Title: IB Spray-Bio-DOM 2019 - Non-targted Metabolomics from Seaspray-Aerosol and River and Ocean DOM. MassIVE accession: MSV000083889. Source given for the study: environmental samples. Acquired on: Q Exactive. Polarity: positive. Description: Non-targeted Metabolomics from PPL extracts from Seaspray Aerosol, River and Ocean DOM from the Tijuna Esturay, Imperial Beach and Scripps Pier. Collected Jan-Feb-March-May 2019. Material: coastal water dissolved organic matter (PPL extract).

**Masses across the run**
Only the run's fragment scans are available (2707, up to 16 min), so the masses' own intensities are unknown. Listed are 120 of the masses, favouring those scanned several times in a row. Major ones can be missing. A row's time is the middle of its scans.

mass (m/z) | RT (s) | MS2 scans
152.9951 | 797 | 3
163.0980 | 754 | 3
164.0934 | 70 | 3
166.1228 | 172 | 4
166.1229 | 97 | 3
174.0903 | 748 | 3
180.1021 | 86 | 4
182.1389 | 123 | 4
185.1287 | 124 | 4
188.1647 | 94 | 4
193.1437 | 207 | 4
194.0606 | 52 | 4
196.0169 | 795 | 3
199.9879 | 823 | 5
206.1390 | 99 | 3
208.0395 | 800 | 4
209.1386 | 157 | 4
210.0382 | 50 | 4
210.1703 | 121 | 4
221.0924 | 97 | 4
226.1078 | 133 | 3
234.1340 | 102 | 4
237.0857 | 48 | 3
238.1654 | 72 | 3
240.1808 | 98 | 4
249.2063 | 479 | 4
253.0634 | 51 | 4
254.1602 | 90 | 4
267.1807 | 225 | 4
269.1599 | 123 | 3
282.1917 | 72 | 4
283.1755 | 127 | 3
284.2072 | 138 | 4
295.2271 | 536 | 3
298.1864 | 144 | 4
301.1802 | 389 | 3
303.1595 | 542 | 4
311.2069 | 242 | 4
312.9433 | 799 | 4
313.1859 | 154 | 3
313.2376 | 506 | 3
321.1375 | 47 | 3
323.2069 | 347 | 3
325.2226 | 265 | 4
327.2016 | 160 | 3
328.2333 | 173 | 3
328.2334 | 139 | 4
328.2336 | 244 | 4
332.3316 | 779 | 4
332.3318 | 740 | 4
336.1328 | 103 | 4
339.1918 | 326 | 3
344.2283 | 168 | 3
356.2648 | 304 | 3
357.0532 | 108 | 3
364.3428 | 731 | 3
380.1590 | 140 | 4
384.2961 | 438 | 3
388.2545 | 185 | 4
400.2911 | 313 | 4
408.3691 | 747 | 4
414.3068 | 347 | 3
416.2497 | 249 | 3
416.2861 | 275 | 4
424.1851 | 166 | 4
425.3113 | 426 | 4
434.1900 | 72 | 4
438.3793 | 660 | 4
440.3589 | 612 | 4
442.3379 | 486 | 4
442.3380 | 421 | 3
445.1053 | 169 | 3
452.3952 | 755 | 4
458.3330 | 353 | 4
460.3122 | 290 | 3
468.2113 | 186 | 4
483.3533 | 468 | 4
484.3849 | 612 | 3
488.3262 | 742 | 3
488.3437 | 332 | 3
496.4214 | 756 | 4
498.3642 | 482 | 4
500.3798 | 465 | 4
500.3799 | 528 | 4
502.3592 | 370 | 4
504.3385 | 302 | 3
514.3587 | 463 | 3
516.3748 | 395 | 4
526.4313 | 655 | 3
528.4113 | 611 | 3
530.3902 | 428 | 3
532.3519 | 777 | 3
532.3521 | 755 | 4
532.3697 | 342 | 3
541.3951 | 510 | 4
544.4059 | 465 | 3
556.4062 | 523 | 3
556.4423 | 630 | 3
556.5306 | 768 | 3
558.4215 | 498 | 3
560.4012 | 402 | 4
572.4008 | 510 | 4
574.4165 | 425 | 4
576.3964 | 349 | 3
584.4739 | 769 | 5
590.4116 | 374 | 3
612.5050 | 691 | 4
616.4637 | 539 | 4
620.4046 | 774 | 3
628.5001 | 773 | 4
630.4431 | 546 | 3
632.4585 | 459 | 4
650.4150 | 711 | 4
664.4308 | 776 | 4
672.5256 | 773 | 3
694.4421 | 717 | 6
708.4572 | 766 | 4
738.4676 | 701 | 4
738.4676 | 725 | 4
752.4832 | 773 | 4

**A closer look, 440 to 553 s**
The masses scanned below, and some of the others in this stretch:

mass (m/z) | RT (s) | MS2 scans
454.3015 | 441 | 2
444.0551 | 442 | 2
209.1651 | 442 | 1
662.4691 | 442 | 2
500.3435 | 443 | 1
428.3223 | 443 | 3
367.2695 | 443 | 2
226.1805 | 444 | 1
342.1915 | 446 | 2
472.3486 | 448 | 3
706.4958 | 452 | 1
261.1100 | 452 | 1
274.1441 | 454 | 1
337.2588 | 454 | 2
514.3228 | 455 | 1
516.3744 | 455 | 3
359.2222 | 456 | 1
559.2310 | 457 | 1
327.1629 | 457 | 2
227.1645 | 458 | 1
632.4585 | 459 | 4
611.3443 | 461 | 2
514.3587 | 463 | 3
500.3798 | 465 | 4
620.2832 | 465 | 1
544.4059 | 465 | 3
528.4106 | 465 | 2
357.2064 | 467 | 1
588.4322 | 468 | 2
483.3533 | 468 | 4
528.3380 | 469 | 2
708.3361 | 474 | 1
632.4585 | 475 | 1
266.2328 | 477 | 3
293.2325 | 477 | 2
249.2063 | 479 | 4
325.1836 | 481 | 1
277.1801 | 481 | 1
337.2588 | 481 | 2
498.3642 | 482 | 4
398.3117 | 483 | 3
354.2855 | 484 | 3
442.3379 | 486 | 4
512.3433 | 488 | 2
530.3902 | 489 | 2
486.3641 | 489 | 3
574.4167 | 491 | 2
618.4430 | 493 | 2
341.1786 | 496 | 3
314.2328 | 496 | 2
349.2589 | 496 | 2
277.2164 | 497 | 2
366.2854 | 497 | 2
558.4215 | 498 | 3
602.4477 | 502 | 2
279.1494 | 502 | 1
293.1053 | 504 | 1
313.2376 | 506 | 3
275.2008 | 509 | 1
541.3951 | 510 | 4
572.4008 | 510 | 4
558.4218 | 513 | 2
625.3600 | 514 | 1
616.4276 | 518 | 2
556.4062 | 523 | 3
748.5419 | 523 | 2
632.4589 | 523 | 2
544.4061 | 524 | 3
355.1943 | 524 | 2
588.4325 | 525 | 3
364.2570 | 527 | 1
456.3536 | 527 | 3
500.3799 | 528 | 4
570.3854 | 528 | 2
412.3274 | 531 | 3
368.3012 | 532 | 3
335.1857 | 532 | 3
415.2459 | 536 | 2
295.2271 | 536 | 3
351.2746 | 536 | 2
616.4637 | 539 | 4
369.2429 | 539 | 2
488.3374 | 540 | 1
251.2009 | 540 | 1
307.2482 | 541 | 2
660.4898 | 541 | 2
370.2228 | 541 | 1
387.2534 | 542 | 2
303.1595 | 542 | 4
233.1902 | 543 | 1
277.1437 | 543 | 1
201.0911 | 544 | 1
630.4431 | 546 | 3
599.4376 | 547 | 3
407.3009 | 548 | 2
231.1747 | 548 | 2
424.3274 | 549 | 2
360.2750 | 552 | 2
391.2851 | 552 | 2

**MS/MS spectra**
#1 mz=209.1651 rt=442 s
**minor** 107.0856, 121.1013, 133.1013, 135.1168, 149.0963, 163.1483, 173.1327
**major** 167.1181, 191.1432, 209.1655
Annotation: Best ion formula, uncertain: C12H21N2O+. The call may need more than this one scan.

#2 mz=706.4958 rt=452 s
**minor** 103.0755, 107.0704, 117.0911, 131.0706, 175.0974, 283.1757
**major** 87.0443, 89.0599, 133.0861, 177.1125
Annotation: Fragment formulas: 177.1125 C8H17O4+, 117.0911 C6H13O2+, 89.0599 C4H9O2+, 87.0443 C4H7O2+. Best ion formula, uncertain: C33H72NO14+.

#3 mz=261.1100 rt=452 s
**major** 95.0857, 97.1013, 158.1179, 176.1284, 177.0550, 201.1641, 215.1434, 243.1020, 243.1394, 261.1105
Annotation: Assigned product ions: 177.0550 C10H9O3+, 97.1013 C7H13+, 95.0857 C7H11+. Ion C13H18NaO4+, likely [M+Na]+ of C13H18O4; structure open.

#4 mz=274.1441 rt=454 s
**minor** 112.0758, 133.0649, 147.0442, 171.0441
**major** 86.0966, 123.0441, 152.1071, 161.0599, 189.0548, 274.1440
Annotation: [M+H]+ of C16H19NO3; a weak lead is O=C(C=CC=Cc1ccc(O)c(O)c1)N1CCCCC1 or something close to it.
Structure candidates for C16H19NO3 [M+H]+, most likely first: O=C(C=CC=Cc1ccc(O)c(O)c1)N1CCCCC1, p=0.37 | O=C(C=CC=Cc1cccc(O)c1O)N1CCCCC1 (in silico), p=0.03 | something else, p=0.60

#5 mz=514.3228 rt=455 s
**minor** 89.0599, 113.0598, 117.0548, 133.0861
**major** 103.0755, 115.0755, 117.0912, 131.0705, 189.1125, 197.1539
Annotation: Assigned ions: 131.0705 C6H11O3+, 103.0755 C5H11O2+. Ion C23H48NO11+, likely [M+NH4]+ of C23H44O11; structure open.

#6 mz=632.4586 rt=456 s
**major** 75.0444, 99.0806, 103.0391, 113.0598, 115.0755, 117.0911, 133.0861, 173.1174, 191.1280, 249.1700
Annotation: Fragments: 173.1174 C9H17O3+, 117.0911 C6H13O2+, 115.0755 C6H11O2+, 75.0444 C3H7O2+. [M+NH4]+ of C30H62O12; a weak lead is CC(O)COC(C)COC(C)COC(COCC(C)OCC(C)OC(C)CO)COCC(C)OCC(C)OC(C)CO or something close to it.

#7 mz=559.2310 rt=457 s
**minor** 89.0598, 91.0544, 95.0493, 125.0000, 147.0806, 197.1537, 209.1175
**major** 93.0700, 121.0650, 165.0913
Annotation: Fragments: 165.0913 C10H13O2+, 121.0650 C8H9O+, 93.0700 C7H9+. Ion C26H40O11P+, likely [M+H]+ of C26H39O11P; structure open.
Structure candidates for C26H39O11P [M+H]+, most likely first: O=P(O)(OCCOCCOCCOCCOc1ccccc1)OCCOCCOCCOc1ccccc1 (in silico), p=0.16 | something else, p=0.84

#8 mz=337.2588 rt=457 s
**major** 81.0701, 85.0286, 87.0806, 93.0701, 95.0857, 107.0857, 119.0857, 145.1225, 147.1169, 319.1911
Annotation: Assigned product ions: 87.0806 C5H11O+, 85.0286 C4H5O2+. Ion C17H37O6+, likely [M+H]+ of C17H36O6; structure open.
Structure candidates for C17H36O6 [M+H]+, most likely first: CCOCC(C)OCC(C)OCC(C)OCC(C)OCC(C)O, p=0.34 | CCOC(C)COC(C)COC(C)COC(C)COC(C)CO, p=0.13 | something else, p=0.53

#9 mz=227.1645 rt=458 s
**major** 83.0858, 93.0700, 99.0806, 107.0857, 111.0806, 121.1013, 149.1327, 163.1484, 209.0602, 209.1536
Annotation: Fragment formulas: 209.1536 C13H21O2+, 111.0806 C7H11O+, 107.0857 C8H11+, 99.0806 C6H11O+, 93.0700 C7H9+, 83.0858 C6H11+. Ion C13H23O3+, likely [M+H]+ of C13H22O3; structure open.

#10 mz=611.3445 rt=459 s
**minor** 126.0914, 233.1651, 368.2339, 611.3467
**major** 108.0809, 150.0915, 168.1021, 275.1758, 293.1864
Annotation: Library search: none. Tentative formulas, best first: C33H47N4O7+ 0.80. The first would be C33H46N4O7 as [M+H]+. Assuming C33H47N4O7+: assigned ions: 293.1864 C16H25N2O3+, 168.1021 C9H14NO2+, 150.0915 C9H12NO+.

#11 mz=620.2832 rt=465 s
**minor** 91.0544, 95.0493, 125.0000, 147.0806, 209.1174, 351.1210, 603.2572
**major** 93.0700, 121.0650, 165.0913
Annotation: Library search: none. Tentative formulas, best first: C30H42N3O11+ 0.29; C33H43NNaO9+ 0.22. Low-mass fragments fit 165.0913 C10H13O2+, 121.0650 C8H9O+, 95.0493 C6H7O+, 93.0700 C7H9+, 91.0544 C7H7+.

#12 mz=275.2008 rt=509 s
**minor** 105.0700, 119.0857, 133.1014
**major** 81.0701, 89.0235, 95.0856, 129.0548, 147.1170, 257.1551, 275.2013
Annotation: Fragment formulas: 147.1170 C11H15+, 119.0857 C9H11+, 95.0856 C7H11+, 81.0701 C6H9+. Composition C18H27O2+; not identified further. Some main peaks are unassigned, so the spectrum may be mixed.

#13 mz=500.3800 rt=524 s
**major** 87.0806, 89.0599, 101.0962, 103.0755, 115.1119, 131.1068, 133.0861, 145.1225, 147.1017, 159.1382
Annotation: Fragment formulas: 159.1382 C9H19O2+, 115.1119 C7H15O+, 103.0755 C5H11O2+, 89.0599 C4H9O2+. Ion C24H54NO9+, likely [M+NH4]+ of C24H50O9; structure open.

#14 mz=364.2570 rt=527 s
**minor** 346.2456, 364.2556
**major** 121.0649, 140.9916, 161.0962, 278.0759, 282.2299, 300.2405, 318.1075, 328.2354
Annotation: Composition C22H35O4+; not identified further. What was isolated is the M+1 isotope of that ion.

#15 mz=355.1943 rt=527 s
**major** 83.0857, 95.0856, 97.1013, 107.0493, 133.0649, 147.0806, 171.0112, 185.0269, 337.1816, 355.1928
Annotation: Fragments: 185.0269 C8H9O3S+, 147.0806 C10H11O+, 107.0493 C7H7O+, 83.0857 C6H11+. Best ion formula, uncertain: C19H31O4S+.

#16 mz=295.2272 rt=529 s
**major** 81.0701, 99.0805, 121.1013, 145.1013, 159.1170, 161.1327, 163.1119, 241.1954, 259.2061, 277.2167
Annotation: Fragments: 277.2167 C18H29O2+, 259.2061 C18H27O+, 145.1013 C11H13+, 99.0805 C6H11O+. Composition C18H31O3+; not identified further.

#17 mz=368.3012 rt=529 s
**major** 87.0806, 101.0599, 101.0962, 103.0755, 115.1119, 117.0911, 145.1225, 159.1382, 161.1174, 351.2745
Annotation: Peaks explained: 351.2745 C18H39O6+, 159.1382 C9H19O2+, 115.1119 C7H15O+, 103.0755 C5H11O2+. Ion C18H42NO6+, likely [M+NH4]+ of C18H38O6; structure open. Class: Organooxygen compounds.

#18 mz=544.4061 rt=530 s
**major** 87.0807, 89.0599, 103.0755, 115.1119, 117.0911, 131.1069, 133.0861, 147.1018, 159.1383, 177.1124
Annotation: Ion C26H58NO10+, likely [M+NH4]+ of C26H54O10; structure open.

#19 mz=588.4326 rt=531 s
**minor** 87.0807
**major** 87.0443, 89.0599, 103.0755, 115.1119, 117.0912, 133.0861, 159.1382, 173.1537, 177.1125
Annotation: Peaks explained: 177.1125 C8H17O4+, 159.1382 C9H19O2+, 115.1119 C7H15O+, 103.0755 C5H11O2+, 89.0599 C4H9O2+, 87.0443 C4H7O2+. Ion C28H62NO11+, likely [M+NH4]+ of C28H58O11; structure open.
Structure candidates for C28H58O11 [M+NH4]+, most likely first: CCC(C)COCCOCCOCCOCCOCCOCCOCCOCCOCCOCCOC(C)C, p=0.10 | CCCCOCCOCCOCCOCCOCCOCCOCCOCCOCCOCCOCCCC, p=0.05 | something else, p=0.85

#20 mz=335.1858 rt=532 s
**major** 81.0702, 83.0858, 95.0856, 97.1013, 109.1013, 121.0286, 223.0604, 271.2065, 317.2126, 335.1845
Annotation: Assigned product ions: 223.0604 C11H11O5+, 121.0286 C7H5O2+, 97.1013 C7H13+, 95.0856 C7H11+, 83.0858 C6H11+, 81.0702 C6H9+. Composition C19H27O5+; not identified further.

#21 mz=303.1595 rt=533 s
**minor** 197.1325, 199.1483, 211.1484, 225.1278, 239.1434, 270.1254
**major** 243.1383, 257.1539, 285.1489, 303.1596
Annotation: Fragments: 285.1489 C18H21O3+, 257.1539 C17H21O2+, 243.1383 C16H19O2+, 211.1484 C16H19+. Composition C18H23O4+; not identified further.

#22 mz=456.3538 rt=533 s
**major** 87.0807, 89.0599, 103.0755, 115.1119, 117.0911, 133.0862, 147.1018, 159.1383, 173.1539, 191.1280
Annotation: Fragments: 159.1383 C9H19O2+, 115.1119 C7H15O+, 103.0755 C5H11O2+, 89.0599 C4H9O2+. Ion C22H50NO8+, likely [M+NH4]+ of C22H46O8; structure open.

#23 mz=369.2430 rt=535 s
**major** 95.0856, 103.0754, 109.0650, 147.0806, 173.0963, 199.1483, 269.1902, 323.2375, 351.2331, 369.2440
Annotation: Fragments: 269.1902 C19H25O+, 147.0806 C10H11O+. Composition C24H33O3+; not identified further.

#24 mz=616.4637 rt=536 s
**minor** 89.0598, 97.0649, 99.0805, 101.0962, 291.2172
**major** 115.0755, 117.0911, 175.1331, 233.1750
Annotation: Assigned product ions: 233.1750 C12H25O4+, 175.1331 C9H19O3+, 117.0911 C6H13O2+, 115.0755 C6H11O2+. [M+NH4]+ of C30H62O11: PPG (10), CC(O)COC(C)COC(C)COC(C)COC(C)COC(C)COC(C)COC(C)COC(C)COC(C)CO, or an isomer much like it.
Structure candidates for C30H62O11 [M+NH4]+, most likely first: PPG (10), CC(O)COC(C)COC(C)COC(C)COC(C)COC(C)COC(C)COC(C)COC(C)COC(C)CO, p=0.48 | CC(O)COC(C)COC(C)COC(C)COC(C)COCC(C)OCC(C)OCC(C)OCC(C)OCC(C)O, p=0.10 | something else, p=0.42

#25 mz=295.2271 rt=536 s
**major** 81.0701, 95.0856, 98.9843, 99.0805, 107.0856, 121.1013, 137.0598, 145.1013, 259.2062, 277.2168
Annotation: Assigned ions: 277.2168 C18H29O2+, 259.2062 C18H27O+, 145.1013 C11H13+, 137.0598 C8H9O2+. Composition C18H31O3+; not identified further.

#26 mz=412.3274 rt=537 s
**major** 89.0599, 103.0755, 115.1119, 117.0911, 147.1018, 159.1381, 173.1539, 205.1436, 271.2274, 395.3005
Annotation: Fragment formulas: 173.1539 C10H21O2+, 147.1018 C7H15O3+, 117.0911 C6H13O2+, 115.1119 C7H15O+, 103.0755 C5H11O2+, 89.0599 C4H9O2+. Ion C20H46NO7+, likely [M+NH4]+ of C20H42O7; structure open.
Structure candidates for C20H42O7 [M+NH4]+, most likely first: CCCCOCC(C)OCC(C)OCC(C)OCC(C)OCCOCCO (in silico), p=0.09 | CCCCOCCCOCCCOCCCOCCCOCCOCCO (in silico), p=0.04 | something else, p=0.87

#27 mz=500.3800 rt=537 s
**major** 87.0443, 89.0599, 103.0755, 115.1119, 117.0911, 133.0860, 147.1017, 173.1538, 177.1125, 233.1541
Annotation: Ion C24H54NO9+, likely [M+NH4]+ of C24H50O9; structure open.

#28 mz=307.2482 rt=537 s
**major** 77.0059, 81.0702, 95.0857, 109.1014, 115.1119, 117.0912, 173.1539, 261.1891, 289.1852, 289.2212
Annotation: Fragments: 173.1539 C10H21O2+, 117.0912 C6H13O2+, 115.1119 C7H15O+, 95.0857 C7H11+. Ion C16H35O5+, likely [M+H]+ of C16H34O5; structure open.
Structure candidates for C16H34O5 [M+H]+, most likely first: CCCCOCC(C)OCC(C)OCC(C)OCC(C)O, p=0.09 | 2-[2-[2-(2-butoxypropoxy)propoxy]propoxy]propan-1-ol, CCCCOC(C)COC(C)COC(C)COC(C)CO, p=0.03 | something else, p=0.88

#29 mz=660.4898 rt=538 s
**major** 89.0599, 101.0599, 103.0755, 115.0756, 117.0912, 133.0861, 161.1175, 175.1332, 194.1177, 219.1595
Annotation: Assigned ions: 175.1332 C9H19O3+, 161.1175 C8H17O3+, 117.0912 C6H13O2+, 115.0756 C6H11O2+, 103.0755 C5H11O2+, 89.0599 C4H9O2+. Ion C32H70NO12+, likely [M+NH4]+ of C32H66O12; structure open.
Structure candidates for C32H66O12 [M+NH4]+, most likely first: CC(O)COC(C)COC(C)COC(C)COC(C)COC(C)COC(C)COC(C)COC(C)COC(C)COCCO (in silico), p=0.08 | CC(CO)OCC(C)OCC(C)OCC(C)OCC(C)OCC(C)OCC(C)OCC(C)OCC(C)OCC(C)OCCO (in silico), p=0.06 | CCOCC(O)COC(C)COC(C)COC(C)COC(C)COC(C)COC(C)COC(C)COC(C)COC(C)CO, p=0.04 | something else, p=0.82

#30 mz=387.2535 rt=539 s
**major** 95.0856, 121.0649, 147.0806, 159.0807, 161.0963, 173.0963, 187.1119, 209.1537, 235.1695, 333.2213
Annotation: Assigned ions: 173.0963 C12H13O+, 147.0806 C10H11O+. Ion C24H35O4+, likely [M+H]+ of C24H34O4; structure open.
Structure candidates for C24H34O4 [M+H]+, most likely first: 7alpha-Hydroxy-3-oxochola-1,4-dien-24-oic Acid, CC(CCC(=O)O)C1CCC2C3C(O)CC4=CC(=O)C=CC4(C)C3CCC12C, p=0.18 | CC12C=CC(=O)C=C1CCC1C2CCC2(C)C(C(CO)CCC(=O)O)CCC12, p=0.06 | something else, p=0.76

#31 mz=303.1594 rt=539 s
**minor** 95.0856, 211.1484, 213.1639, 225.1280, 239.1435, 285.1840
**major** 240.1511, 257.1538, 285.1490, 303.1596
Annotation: Composition C18H23O4+; not identified further.

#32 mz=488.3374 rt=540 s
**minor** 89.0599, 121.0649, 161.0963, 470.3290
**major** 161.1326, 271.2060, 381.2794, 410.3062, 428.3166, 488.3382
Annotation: Assigned ions: 428.3166 C27H42NO3+, 410.3062 C27H40NO2+, 381.2794 C26H37O2+, 271.2060 C19H27O+. Composition C29H46NO5+; not identified further.

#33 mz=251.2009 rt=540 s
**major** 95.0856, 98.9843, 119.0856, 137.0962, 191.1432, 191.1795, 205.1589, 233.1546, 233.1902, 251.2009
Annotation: Fragments: 233.1902 C16H25O+, 205.1589 C14H21O+, 191.1795 C14H23+, 191.1432 C13H19O+, 119.0856 C9H11+, 95.0856 C7H11+. Ion C16H27O2+, likely [M+H]+ of C16H26O2; structure open.

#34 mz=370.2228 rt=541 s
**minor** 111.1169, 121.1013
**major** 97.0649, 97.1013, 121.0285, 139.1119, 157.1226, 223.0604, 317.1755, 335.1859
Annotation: Fragments: 335.1859 C19H27O5+, 317.1755 C19H25O4+, 157.1226 C9H17O2+, 139.1119 C9H15O+, 121.0285 C7H5O2+, 97.1013 C7H13+. Ion C19H32NO6+, likely [M+NH4]+ of C19H28O6; structure open.

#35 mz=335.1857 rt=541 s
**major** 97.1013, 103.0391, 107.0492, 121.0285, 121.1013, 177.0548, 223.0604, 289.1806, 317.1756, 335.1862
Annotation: Peaks explained: 121.0285 C7H5O2+, 97.1013 C7H13+. Composition C19H27O5+; not identified further.

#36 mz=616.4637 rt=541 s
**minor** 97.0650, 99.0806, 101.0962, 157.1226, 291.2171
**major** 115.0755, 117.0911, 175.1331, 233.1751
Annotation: Fragment formulas: 233.1751 C12H25O4+, 175.1331 C9H19O3+, 117.0911 C6H13O2+, 115.0755 C6H11O2+. [M+NH4]+ of C30H62O11: PPG (10), CC(O)COC(C)COC(C)COC(C)COC(C)COC(C)COC(C)COC(C)COC(C)COC(C)CO, or an isomer much like it.
Structure candidates for C30H62O11 [M+NH4]+, most likely first: PPG (10), CC(O)COC(C)COC(C)COC(C)COC(C)COC(C)COC(C)COC(C)COC(C)COC(C)CO, p=0.48 | CC(O)COC(C)COC(C)COC(C)COC(C)COCC(C)OCC(C)OCC(C)OCC(C)OCC(C)O, p=0.10 | something else, p=0.42

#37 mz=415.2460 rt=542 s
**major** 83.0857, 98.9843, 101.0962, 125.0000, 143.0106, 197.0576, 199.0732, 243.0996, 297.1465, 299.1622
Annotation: Fragment formulas: 199.0732 C6H16O5P+, 143.0106 C2H8O5P+. C18H39O8P, [M+H]+: CCCCOCCOP(=O)(OCCOCCCC)OCCOCCC(C)O or an isomer (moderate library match).

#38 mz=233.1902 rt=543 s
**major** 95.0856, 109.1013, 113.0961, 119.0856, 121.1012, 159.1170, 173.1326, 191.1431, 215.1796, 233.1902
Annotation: Appears at about the same time as scan 33, and the two masses fit one molecule, C16H26O2, as [M+H]+ there and [M+H-H2O]+ here. The ion is then C16H25O+.

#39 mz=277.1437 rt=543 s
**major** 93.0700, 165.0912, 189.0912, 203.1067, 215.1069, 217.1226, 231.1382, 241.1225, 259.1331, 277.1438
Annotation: Assigned product ions: 259.1331 C16H19O3+, 241.1225 C16H17O2+, 231.1382 C15H19O2+, 217.1226 C14H17O2+, 189.0912 C12H13O2+, 165.0912 C10H13O2+. Ion C16H21O4+, likely [M+H]+ of C16H20O4; structure open.
Structure candidates, most likely first: CC1=C(C)C(=O)C(CCC2(C)CCC(=O)O2)=C(C)C1=O as [M+H]+, p=0.21 | CC(=CCC1=C(C)C(=O)C(C)=C(C)C1=O)CCC(=O)O as [M+H]+, p=0.16 | Tocopheronic acid, CC1=C(C)C(=O)C(CCC(C)(O)CCC(=O)O)=C(C)C1=O as [M+H-H2O]+, p=0.07 | something else, p=0.56

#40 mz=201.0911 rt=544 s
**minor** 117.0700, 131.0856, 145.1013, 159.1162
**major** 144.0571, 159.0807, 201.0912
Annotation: Peaks explained: 159.0807 C11H11O+, 145.1013 C11H13+. Composition C13H13O2+; not identified further.

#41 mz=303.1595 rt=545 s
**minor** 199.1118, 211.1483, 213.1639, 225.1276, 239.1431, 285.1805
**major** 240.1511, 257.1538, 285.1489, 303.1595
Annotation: Composition C18H23O4+; not identified further.

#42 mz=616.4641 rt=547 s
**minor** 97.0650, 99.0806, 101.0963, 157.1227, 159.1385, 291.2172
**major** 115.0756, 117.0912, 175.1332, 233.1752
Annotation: Fragment formulas: 233.1752 C12H25O4+, 175.1332 C9H19O3+, 117.0912 C6H13O2+, 115.0756 C6H11O2+. [M+NH4]+ of C30H62O11: PPG (10), CC(O)COC(C)COC(C)COC(C)COC(C)COC(C)COC(C)COC(C)COC(C)COC(C)CO, or an isomer much like it.
Structure candidates for C30H62O11 [M+NH4]+, most likely first: PPG (10), CC(O)COC(C)COC(C)COC(C)COC(C)COC(C)COC(C)COC(C)COC(C)COC(C)CO, p=0.48 | CC(O)COC(C)COC(C)COC(C)COC(C)COCC(C)OCC(C)OCC(C)OCC(C)OCC(C)O, p=0.10 | something else, p=0.42

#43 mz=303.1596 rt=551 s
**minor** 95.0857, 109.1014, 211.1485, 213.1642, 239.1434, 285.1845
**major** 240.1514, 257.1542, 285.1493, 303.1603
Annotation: Fragments: 285.1493 C18H21O3+, 257.1542 C17H21O2+, 213.1642 C16H21+. Composition C18H23O4+; not identified further.

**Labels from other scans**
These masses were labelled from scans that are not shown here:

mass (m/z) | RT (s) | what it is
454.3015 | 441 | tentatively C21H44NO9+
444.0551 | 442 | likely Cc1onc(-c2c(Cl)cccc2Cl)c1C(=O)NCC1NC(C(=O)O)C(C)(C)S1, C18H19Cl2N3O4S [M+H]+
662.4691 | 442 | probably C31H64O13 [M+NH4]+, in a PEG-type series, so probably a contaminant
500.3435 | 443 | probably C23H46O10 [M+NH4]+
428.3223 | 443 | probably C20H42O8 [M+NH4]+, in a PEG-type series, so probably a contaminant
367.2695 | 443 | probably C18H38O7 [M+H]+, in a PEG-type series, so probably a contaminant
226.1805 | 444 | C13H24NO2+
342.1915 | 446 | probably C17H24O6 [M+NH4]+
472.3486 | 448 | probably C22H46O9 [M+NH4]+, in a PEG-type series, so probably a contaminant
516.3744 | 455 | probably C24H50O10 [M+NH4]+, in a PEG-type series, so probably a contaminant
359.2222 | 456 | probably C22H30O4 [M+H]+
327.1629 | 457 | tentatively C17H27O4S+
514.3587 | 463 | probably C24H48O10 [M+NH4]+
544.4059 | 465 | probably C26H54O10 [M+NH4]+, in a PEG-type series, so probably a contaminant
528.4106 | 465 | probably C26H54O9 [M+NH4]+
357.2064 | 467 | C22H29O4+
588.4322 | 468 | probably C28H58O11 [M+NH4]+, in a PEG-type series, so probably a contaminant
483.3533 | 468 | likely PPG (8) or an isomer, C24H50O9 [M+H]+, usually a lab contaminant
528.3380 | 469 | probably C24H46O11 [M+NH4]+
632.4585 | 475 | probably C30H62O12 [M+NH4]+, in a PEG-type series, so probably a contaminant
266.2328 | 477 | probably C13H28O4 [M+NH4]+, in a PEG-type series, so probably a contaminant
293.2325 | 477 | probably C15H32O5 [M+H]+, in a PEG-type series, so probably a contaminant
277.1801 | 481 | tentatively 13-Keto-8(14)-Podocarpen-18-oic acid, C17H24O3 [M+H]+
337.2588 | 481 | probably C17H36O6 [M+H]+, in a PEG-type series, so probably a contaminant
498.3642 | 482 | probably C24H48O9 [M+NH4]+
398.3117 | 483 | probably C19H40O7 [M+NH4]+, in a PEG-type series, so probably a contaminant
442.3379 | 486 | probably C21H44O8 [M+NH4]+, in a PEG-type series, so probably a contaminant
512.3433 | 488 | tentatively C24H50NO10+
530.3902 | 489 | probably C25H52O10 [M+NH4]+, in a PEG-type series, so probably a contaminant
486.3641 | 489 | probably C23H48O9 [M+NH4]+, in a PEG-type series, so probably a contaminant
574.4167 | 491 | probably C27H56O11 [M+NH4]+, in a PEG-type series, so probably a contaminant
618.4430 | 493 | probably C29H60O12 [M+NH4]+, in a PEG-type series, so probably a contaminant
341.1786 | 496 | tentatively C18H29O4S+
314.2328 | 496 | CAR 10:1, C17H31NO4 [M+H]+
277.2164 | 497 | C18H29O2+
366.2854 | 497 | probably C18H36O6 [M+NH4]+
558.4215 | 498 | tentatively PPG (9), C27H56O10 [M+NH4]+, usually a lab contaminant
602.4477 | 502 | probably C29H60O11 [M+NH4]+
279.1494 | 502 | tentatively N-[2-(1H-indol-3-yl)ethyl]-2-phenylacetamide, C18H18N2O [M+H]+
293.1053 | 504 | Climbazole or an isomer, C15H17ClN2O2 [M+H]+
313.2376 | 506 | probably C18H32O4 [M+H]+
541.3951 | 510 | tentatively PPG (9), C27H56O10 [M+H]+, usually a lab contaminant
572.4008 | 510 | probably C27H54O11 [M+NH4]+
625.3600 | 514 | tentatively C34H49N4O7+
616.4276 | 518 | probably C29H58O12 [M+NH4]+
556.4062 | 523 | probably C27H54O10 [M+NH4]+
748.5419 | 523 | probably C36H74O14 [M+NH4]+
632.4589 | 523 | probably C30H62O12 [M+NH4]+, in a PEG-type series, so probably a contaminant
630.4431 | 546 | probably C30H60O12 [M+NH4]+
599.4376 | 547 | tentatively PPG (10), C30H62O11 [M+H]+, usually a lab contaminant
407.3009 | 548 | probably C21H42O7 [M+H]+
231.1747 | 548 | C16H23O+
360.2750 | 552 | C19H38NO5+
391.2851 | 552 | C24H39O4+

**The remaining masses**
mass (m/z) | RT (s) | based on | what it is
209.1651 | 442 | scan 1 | tentatively C12H21N2O+
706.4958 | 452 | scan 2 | tentatively C33H72NO14+, in a PEG-type series, so probably a contaminant
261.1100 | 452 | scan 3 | probably C13H18O4 [M+Na]+
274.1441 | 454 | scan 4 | tentatively O=C(C=CC=Cc1ccc(O)c(O)c1)N1CCCCC1 or an isomer, C16H19NO3 [M+H]+
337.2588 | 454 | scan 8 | probably C17H36O6 [M+H]+, in a PEG-type series, so probably a contaminant
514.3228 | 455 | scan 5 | probably C23H44O11 [M+NH4]+
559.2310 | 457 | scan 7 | probably C26H39O11P [M+H]+
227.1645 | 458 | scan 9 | probably C13H22O3 [M+H]+
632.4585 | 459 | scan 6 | tentatively CC(O)COC(C)COC(C)COC(COCC(C)OCC(C)OC(C)CO)COCC(C)OCC(C)OC(C)CO or an isomer, C30H62O12 [M+NH4]+, usually a lab contaminant
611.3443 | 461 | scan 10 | no label
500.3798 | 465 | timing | probably [M+NH4]+ of the molecule that gives 483.3533 (likely PPG (8) or an isomer), usually a lab contaminant
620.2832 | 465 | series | probably a PEG-type polymer or detergent, in a series with steps of C2H4O
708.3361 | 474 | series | probably a PEG-type polymer or detergent, in a series with steps of C2H4O
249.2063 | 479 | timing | probably [M+H]+ of the molecule that gives 266.2328 (C13H28O4), in a PEG-type series, so probably a contaminant
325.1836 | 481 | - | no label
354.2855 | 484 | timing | probably [M+NH4]+ of the molecule that gives 337.2588 (C17H36O6), in a PEG-type series, so probably a contaminant
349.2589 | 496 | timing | probably [M+H]+ of the molecule that gives 366.2854 (C18H36O6)
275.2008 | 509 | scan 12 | probably C18H27O2+ (the spectrum may be mixed)
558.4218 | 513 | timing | probably [M+NH4]+ of the molecule that gives 541.3951 (tentatively PPG (9)), usually a lab contaminant
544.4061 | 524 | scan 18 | probably C26H54O10 [M+NH4]+, in a PEG-type series, so probably a contaminant
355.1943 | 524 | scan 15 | tentatively C19H31O4S+
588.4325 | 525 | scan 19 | probably C28H58O11 [M+NH4]+, in a PEG-type series, so probably a contaminant
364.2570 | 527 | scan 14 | perhaps an isotope peak of C22H35O4+
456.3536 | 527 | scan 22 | probably C22H46O8 [M+NH4]+, in a PEG-type series, so probably a contaminant
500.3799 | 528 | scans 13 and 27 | probably C24H50O9 [M+NH4]+, in a PEG-type series, so probably a contaminant
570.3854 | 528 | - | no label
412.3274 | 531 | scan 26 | probably C20H42O7 [M+NH4]+, in a PEG-type series, so probably a contaminant
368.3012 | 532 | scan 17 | probably C18H38O6 [M+NH4]+, in a PEG-type series, so probably a contaminant
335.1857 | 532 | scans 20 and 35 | C19H27O5+
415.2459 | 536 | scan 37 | tentatively CCCCOCCOP(=O)(OCCOCCCC)OCCOCCC(C)O or an isomer, C18H39O8P [M+H]+, usually a lab contaminant
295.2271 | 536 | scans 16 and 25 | C18H31O3+
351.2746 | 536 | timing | probably [M+H]+ of the molecule that gives 368.3012 (C18H38O6), in a PEG-type series, so probably a contaminant
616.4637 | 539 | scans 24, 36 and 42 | PPG (10) or an isomer, C30H62O11 [M+NH4]+, usually a lab contaminant
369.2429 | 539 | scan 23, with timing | probably [M+H-H2O]+ of the molecule that gives 387.2534 (C24H34O4)
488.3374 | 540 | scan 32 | C29H46NO5+
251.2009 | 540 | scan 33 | probably C16H26O2 [M+H]+
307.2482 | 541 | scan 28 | probably C16H34O5 [M+H]+
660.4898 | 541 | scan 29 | probably C32H66O12 [M+NH4]+
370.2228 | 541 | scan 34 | probably C19H28O6 [M+NH4]+
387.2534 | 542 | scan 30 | probably C24H34O4 [M+H]+
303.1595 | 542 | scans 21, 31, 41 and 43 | C18H23O4+
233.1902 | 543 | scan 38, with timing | probably [M+H-H2O]+ of the molecule that gives 251.2009 (C16H26O2)
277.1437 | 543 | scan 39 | probably C16H20O4 [M+H]+
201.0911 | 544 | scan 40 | C13H13O2+
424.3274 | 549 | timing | probably [M+NH4]+ of the molecule that gives 407.3009 (C21H42O7)

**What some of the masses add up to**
- At 468 s, 2 masses probably come from one molecule, likely PPG (8) or an isomer (C24H50O9), usually a lab contaminant: 483.3533 [M+H]+ and 500.3798 [M+NH4]+.
- At 477 s, 2 masses probably come from one molecule, C13H28O4, in a PEG-type series, so probably a contaminant: 266.2328 [M+NH4]+ and 249.2063 [M+H]+.
- At 481 s, 2 masses probably come from one molecule, C17H36O6, in a PEG-type series, so probably a contaminant: 337.2588 [M+H]+ and 354.2855 [M+NH4]+.
- At 497 s, 2 masses probably come from one molecule, C18H36O6: 366.2854 [M+NH4]+ and 349.2589 [M+H]+.
- At 510 s, 2 masses probably come from one molecule, tentatively PPG (9) (C27H56O10), usually a lab contaminant: 541.3951 [M+H]+ and 558.4218 [M+NH4]+.
- At 532 s, 2 masses probably come from one molecule, C18H38O6, in a PEG-type series, so probably a contaminant: 368.3012 [M+NH4]+ and 351.2746 [M+H]+.
- At 540 s, 2 masses probably come from one molecule, C16H26O2: 251.2009 [M+H]+ and 233.1902 [M+H-H2O]+.
- At 542 s, 2 masses probably come from one molecule, C24H34O4: 387.2534 [M+H]+ and 369.2429 [M+H-H2O]+.
- At 548 s, 2 masses probably come from one molecule, C21H42O7: 407.3009 [M+H]+ and 424.3274 [M+NH4]+.